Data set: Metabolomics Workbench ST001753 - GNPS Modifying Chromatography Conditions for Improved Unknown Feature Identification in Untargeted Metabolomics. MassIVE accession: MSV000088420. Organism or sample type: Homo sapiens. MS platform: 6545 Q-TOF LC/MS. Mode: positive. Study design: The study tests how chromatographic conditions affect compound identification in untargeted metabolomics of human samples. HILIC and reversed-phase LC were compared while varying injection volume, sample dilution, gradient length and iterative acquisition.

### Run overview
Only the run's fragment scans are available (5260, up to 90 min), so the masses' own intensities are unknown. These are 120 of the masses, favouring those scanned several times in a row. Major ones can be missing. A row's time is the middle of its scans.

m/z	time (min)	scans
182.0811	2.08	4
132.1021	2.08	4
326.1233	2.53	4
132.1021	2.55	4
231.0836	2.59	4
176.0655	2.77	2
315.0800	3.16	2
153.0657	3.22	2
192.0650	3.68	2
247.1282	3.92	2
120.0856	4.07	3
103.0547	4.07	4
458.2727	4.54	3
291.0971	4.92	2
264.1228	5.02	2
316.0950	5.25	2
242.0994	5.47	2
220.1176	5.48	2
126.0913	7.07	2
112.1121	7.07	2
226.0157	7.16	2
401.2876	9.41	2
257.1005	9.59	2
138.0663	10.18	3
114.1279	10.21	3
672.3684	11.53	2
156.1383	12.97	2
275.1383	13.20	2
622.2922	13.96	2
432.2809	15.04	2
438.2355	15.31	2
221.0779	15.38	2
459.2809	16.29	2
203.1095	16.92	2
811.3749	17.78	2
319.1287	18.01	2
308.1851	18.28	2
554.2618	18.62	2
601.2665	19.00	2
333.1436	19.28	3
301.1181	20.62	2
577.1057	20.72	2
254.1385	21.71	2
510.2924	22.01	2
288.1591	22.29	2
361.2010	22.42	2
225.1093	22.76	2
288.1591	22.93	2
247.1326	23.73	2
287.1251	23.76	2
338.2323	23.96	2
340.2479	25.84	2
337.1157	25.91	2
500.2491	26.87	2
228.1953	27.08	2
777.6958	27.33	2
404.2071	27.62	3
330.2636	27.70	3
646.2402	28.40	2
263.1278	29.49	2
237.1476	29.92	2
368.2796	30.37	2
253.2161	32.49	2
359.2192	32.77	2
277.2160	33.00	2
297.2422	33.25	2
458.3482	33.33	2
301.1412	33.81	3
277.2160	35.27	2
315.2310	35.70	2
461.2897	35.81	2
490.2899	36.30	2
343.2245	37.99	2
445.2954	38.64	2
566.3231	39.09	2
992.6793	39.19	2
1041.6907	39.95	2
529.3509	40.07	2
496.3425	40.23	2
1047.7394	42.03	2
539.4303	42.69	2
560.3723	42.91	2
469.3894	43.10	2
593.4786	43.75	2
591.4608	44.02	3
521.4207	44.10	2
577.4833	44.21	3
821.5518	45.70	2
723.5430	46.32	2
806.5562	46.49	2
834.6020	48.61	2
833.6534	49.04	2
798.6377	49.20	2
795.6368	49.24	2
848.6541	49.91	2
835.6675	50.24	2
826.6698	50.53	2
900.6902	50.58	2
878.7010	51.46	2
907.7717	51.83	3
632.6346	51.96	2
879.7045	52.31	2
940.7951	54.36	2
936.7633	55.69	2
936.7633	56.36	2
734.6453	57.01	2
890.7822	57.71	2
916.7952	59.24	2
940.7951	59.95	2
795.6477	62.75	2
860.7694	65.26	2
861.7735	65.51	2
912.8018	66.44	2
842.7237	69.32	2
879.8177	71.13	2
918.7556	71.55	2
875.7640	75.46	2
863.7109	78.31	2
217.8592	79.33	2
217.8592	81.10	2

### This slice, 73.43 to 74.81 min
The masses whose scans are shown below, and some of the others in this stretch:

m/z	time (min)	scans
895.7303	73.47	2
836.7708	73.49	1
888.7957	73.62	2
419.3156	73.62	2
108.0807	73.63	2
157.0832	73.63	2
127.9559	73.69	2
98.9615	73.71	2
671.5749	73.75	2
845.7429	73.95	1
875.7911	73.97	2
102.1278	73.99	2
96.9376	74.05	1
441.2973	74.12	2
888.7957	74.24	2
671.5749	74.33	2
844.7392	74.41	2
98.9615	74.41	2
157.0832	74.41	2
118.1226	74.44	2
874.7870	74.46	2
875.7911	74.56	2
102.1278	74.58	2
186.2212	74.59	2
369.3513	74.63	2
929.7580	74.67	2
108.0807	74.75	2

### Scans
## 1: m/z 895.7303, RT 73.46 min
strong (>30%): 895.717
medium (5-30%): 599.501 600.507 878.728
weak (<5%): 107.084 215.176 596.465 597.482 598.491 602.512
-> No annotation.

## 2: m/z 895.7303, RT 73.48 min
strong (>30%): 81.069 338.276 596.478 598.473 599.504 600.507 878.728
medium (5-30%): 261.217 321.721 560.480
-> Fragments with one fitting formula: 81.069 C6H9+.

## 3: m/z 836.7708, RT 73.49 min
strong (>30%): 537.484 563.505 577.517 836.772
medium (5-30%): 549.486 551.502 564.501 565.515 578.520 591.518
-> Level 3: TG 49:1 | C52H98O6 | [M+NH4]+.
Peak formulas, by exact mass:
- 836.772 = C52H102NO6+ precursor
- 591.518 = C37H69NO4+•
- 577.517 = C37H69O4+
- 565.515 = C36H69O4+
- 563.505 = C36H67O4+
- 551.502 = C35H67O4+
- 549.486 = C35H65O4+
- 537.484 = C34H65O4+

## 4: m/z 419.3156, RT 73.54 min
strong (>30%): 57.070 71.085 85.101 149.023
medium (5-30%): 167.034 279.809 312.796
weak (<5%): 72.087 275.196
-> Tentative formulas, best first: C26H43O4+, score 0.83. The first would be C26H42O4 as [M+H]+. Under C26H43O4+: assigned ions: 167.034 C8H7O4+, 149.023 C8H5O3+, 85.101 C6H13+, 71.085 C5H11+, 57.070 C4H9+. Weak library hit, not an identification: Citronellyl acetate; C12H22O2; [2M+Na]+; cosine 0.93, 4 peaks.

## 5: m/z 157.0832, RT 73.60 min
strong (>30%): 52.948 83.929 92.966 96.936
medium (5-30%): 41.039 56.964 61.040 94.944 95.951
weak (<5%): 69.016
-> Reads as inorganic or metal-containing ion. (p = 0.80)

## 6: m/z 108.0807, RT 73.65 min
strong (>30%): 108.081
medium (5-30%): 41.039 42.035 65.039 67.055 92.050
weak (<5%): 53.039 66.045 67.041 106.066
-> Best ion formula, uncertain: C7H10N+. This spectrum alone may not be enough to confirm it. (p = 0.84).
Peak formulas, by exact mass:
- 108.081 = C7H10N+ precursor
- 92.050 = C6H6N+ loss of CH4
- 67.055 = C5H7+ loss of C2H3N
- 65.039 = C5H5+ loss of C2H5N
- 53.039 = C4H5+ loss of C3H5N
- 41.039 = C3H5+ loss of C4H5N

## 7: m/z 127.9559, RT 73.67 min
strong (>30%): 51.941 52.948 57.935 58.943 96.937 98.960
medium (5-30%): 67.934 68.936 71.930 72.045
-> Reads as inorganic or metal-containing ion. (p = 0.80)

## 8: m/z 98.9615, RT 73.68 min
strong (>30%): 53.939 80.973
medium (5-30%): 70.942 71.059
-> Reads as inorganic or metal-containing ion. (p = 0.80)

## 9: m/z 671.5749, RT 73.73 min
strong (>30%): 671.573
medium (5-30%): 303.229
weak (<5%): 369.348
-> A weak lead: CE 18:2, C45H76O2, [M+Na]+. (p = 0.66).
Peak formulas, by exact mass:
- 671.573 = C45H76NaO2+ precursor
- 303.229 = C18H32NaO2+

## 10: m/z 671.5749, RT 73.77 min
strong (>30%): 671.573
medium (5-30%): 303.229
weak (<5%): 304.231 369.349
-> Likely formula C45H76O2 ([M+Na]+, ion C45H76NaO2+). (p = 0.95). Likely class: Steroids and steroid derivatives.
Peak formulas, by exact mass:
- 671.573 = C45H76NaO2+ precursor
- 303.229 = C18H32NaO2+

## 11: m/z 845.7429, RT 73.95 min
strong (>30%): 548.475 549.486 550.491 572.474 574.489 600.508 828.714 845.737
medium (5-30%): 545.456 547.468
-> Neutral losses: NH3 to 828.714.

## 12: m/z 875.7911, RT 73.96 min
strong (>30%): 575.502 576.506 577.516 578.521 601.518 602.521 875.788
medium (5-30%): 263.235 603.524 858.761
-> The ion is C55H104NO6+. The selected precursor is its M+1 isotope peak.

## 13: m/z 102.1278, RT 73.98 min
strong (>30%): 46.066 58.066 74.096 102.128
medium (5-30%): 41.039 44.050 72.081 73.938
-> Tentatively Triethylamine, CCN(CC)CC or a related isomer (C6H15N, [M+H]+). (p = 0.50). Likely class: Organonitrogen compounds.
Candidates for C6H15N [M+H]+, with the chance of each:
- Triethylamine, CCN(CC)CC, p=48%
- other, p=52%
Peak formulas, by exact mass:
- 102.128 = C6H16N+ precursor
- 74.096 = C4H12N+ loss of C2H4
- 72.081 = C4H10N+ loss of C2H6
- 58.066 = C3H8N+ loss of C3H8
- 46.066 = C2H8N+ loss of C4H8
- 44.050 = C2H6N+ loss of C4H10
- 41.039 = C3H5+

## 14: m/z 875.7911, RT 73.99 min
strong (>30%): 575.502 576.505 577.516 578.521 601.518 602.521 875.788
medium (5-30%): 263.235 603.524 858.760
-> The ion is C55H104NO6+. The selected precursor is its M+1 isotope peak.

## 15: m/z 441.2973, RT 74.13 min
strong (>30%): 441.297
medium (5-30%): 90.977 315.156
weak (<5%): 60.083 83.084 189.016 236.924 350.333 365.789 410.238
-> Best ion formula, uncertain: C26H42NaO4+. This scan alone may not settle the call.

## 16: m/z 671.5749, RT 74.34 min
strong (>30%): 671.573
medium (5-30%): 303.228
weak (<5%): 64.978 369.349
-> A weak lead: CE 18:2, C45H76O2, [M+Na]+. This scan alone may not settle the call. (p = 0.62).
Peak formulas, by exact mass:
- 671.573 = C45H76NaO2+ precursor
- 303.228 = C18H32NaO2+

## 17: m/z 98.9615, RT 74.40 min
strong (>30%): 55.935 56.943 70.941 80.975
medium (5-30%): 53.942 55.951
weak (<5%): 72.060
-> Reads as inorganic or metal-containing ion. (p = 0.80)

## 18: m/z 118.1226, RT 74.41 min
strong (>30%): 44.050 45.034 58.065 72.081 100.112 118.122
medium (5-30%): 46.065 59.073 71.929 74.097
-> N,N-Diethylethanolamine, C6H15NO, [M+H]+, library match (level 2). SMILES CCN(CC)CCO. Compound class: Organonitrogen compounds.
Peak formulas, by exact mass:
- 118.122 = C6H16NO+ precursor
- 100.112 = C6H14N+ loss of H2O
- 74.097 = C4H12N+ loss of C2H4O
- 72.081 = C4H10N+ loss of C2H6O
- 58.065 = C3H8N+ loss of C3H8O
- 46.065 = C2H8N+ loss of C4H8O
- 45.034 = C2H5O+ loss of C4H11N
- 44.050 = C2H6N+ loss of C4H10O

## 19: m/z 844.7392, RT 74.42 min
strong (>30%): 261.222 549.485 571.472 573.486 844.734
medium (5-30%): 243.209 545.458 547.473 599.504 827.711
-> [M+NH4]+ of TG 50:4, C53H94O6 (rule-based lipid annotation).
Peak formulas, by exact mass:
- 844.734 = C53H98NO6+ precursor
- 827.711 = C53H95O6+ loss of NH3
- 599.504 = C39H67O4+
- 573.486 = C37H65O4+
- 571.472 = C37H63O4+
- 549.485 = C35H65O4+
- 547.473 = C35H63O4+
- 261.222 = C18H29O+
- 243.209 = C18H27+

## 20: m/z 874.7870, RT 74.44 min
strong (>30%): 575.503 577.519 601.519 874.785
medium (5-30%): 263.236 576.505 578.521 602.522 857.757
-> [M+NH4]+ of TG 52:3, C55H100O6 (rule-based lipid annotation).
Peak formulas, by exact mass:
- 874.785 = C55H104NO6+ precursor
- 857.757 = C55H101O6+ loss of NH3
- 601.519 = C39H69O4+
- 577.519 = C37H69O4+
- 575.503 = C37H67O4+
- 263.236 = C18H31O+

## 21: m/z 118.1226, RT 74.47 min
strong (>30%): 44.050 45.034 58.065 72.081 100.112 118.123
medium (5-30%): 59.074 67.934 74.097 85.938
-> Level 2: N,N-Diethylethanolamine | C6H15NO | [M+H]+ | CCN(CC)CCO. (Organic nitrogen compounds > Organonitrogen compounds).
Peak formulas, by exact mass:
- 118.123 = C6H16NO+ precursor
- 100.112 = C6H14N+ loss of H2O
- 74.097 = C4H12N+ loss of C2H4O
- 72.081 = C4H10N+ loss of C2H6O
- 58.065 = C3H8N+ loss of C3H8O
- 45.034 = C2H5O+ loss of C4H11N
- 44.050 = C2H6N+ loss of C4H10O

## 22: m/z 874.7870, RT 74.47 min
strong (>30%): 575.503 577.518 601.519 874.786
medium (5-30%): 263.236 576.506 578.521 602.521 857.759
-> triacylglycerol; TG 52:3; C55H100O6; [M+NH4]+.
Peak formulas, by exact mass:
- 874.786 = C55H104NO6+ precursor
- 857.759 = C55H101O6+ loss of NH3
- 601.519 = C39H69O4+
- 577.518 = C37H69O4+
- 575.503 = C37H67O4+
- 263.236 = C18H31O+

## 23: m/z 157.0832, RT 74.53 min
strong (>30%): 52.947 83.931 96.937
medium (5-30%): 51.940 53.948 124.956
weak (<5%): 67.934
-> Reads as inorganic or metal-containing ion. (p = 0.80)

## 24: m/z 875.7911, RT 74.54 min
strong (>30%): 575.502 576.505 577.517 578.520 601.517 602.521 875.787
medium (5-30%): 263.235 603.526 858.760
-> The ion is C55H104NO6+. The selected precursor is its M+1 isotope peak.

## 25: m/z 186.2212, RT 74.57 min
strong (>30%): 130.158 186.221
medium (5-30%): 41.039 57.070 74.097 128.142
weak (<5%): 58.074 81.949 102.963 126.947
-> The ion is C12H28N+. (p = 1.00). Likely class: Organonitrogen compounds.
Peak formulas, by exact mass:
- 186.221 = C12H28N+ precursor
- 130.158 = C8H20N+ loss of C4H8
- 128.142 = C8H18N+ loss of C4H10
- 74.097 = C4H12N+
- 57.070 = C4H9+
- 41.039 = C3H5+

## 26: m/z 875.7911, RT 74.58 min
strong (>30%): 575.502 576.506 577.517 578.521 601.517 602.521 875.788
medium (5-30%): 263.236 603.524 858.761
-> The ion is C55H104NO6+. The selected precursor is its M+1 isotope peak.

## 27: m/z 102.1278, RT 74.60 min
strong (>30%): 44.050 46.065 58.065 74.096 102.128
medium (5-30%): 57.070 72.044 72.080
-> Tentatively Triethylamine, CCN(CC)CC or a related isomer (C6H15N, [M+H]+). (p = 0.50). Likely class: Organonitrogen compounds.
Candidates for C6H15N [M+H]+, with the chance of each:
- Triethylamine, CCN(CC)CC, p=47%
- other, p=53%
Peak formulas, by exact mass:
- 102.128 = C6H16N+ precursor
- 74.096 = C4H12N+ loss of C2H4
- 72.080 = C4H10N+ loss of C2H6
- 58.065 = C3H8N+ loss of C3H8
- 57.070 = C4H9+ loss of C2H7N
- 46.065 = C2H8N+ loss of C4H8
- 44.050 = C2H6N+ loss of C4H10

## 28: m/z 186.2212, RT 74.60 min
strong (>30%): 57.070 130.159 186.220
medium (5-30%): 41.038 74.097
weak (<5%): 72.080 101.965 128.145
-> The ion is C12H28N+. (p = 1.00). Likely class: Organonitrogen compounds.
Peak formulas, by exact mass:
- 186.220 = C12H28N+ precursor
- 130.159 = C8H20N+ loss of C4H8
- 74.097 = C4H12N+
- 72.080 = C4H10N+
- 57.070 = C4H9+
- 41.038 = C3H5+

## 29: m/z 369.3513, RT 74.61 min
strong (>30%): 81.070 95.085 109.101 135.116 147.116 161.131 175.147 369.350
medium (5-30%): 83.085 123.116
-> The ion is C27H45+. (p = 1.00). Likely class: Steroids and steroid derivatives.
Peak formulas, by exact mass:
- 369.350 = C27H45+ precursor
- 175.147 = C13H19+
- 161.131 = C12H17+
- 147.116 = C11H15+
- 135.116 = C10H15+
- 123.116 = C9H15+
- 109.101 = C8H13+
- 95.085 = C7H11+
- 83.085 = C6H11+
- 81.070 = C6H9+

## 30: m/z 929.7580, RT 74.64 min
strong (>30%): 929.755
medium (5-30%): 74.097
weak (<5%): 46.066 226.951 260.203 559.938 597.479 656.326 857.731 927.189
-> Fragments with one fitting formula: 74.097 C4H12N+, 46.066 C2H8N+.

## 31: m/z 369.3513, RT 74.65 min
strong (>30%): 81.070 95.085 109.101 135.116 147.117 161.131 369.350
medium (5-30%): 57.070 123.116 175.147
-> Tentatively 5-beta-cholestan-3-beta,6-beta-diol, CC(C)CCCC(C)C1CCC2C3CC(O)C4CC(O)CCC4(C)C3CCC12C or a related isomer (C27H48O2, [M+H-2H2O]+). (p = 0.68). Likely class: Steroids and steroid derivatives.
Peak formulas, by exact mass:
- 369.350 = C27H45+ precursor
- 175.147 = C13H19+
- 161.131 = C12H17+
- 147.117 = C11H15+
- 135.116 = C10H15+
- 123.116 = C9H15+
- 109.101 = C8H13+
- 95.085 = C7H11+
- 81.070 = C6H9+
- 57.070 = C4H9+

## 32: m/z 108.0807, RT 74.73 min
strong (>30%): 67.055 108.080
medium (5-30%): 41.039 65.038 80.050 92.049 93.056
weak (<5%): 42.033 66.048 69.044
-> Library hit: 2,6-Dimethylpyridine; C7H9N; [M+H]+; Cc1cccc(C)n1. Belongs to Pyridines and derivatives.
Peak formulas, by exact mass:
- 108.080 = C7H10N+ precursor
- 92.049 = C6H6N+ loss of CH4
- 80.050 = C5H6N+ loss of C2H4
- 67.055 = C5H7+ loss of C2H3N
- 65.038 = C5H5+ loss of C2H5N
- 42.033 = C2H4N+ loss of C5H6
- 41.039 = C3H5+ loss of C4H5N

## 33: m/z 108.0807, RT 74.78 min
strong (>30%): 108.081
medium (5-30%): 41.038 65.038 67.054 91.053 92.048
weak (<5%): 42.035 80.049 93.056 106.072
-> The ion is C7H10N+. (p = 1.00). Likely class: Pyridines and derivatives.
Peak formulas, by exact mass:
- 108.081 = C7H10N+ precursor
- 93.056 = C6H7N+•
- 91.053 = C7H7+ loss of NH3
- 80.049 = C5H6N+ loss of C2H4
- 67.054 = C5H7+ loss of C2H3N
- 65.038 = C5H5+ loss of C2H5N
- 41.038 = C3H5+ loss of C4H5N

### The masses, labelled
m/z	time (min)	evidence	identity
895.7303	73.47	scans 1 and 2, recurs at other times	no label (perhaps background, or a peak's tail)
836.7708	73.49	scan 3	TG 49:1, C52H98O6 [M+NH4]+
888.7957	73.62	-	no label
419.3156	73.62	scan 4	no label
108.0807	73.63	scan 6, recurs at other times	tentatively C7H10N+ (perhaps background, or a peak's tail)
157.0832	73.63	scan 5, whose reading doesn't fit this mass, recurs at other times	no label (perhaps background, or a peak's tail)
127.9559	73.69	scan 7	probably an inorganic or metal-containing ion
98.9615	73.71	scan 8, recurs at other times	probably an inorganic or metal-containing ion (perhaps background, or a peak's tail)
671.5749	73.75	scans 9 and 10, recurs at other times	tentatively CE 18:2, C45H76O2 [M+Na]+ (perhaps background, or a peak's tail)
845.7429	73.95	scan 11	no label
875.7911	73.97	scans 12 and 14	perhaps an isotope peak of C55H104NO6+
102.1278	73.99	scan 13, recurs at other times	tentatively Triethylamine or an isomer, C6H15N [M+H]+, usually a lab contaminant (perhaps background, or a peak's tail)
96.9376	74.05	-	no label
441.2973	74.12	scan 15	tentatively C26H42NaO4+
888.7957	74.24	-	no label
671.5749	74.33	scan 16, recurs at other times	tentatively CE 18:2, C45H76O2 [M+Na]+ (perhaps background, or a peak's tail)
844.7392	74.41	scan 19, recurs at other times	TG 50:4, C53H94O6 [M+NH4]+ (perhaps background, or a peak's tail)
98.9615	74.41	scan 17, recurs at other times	probably an inorganic or metal-containing ion (perhaps background, or a peak's tail)
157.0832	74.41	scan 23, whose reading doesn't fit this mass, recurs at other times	no label (perhaps background, or a peak's tail)
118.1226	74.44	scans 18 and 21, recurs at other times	putatively N,N-Diethylethanolamine, C6H15NO [M+H]+, usually a lab contaminant (perhaps background, or a peak's tail)
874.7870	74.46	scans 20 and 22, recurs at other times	TG 52:3, C55H100O6 [M+NH4]+ (perhaps background, or a peak's tail)
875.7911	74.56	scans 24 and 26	perhaps an isotope peak of C55H104NO6+
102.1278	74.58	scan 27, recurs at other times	tentatively Triethylamine or an isomer, C6H15N [M+H]+, usually a lab contaminant (perhaps background, or a peak's tail)
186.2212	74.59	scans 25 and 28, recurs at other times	C12H28N+ (perhaps background, or a peak's tail)
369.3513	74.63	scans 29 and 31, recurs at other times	tentatively 5-beta-cholestan-3-beta,6-beta-diol or an isomer, C27H48O2 [M+H-2H2O]+ (perhaps background, or a peak's tail)
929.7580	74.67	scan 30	no label
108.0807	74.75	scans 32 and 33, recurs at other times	putatively 2,6-Dimethylpyridine, C7H9N [M+H]+, usually a lab contaminant (perhaps background, or a peak's tail)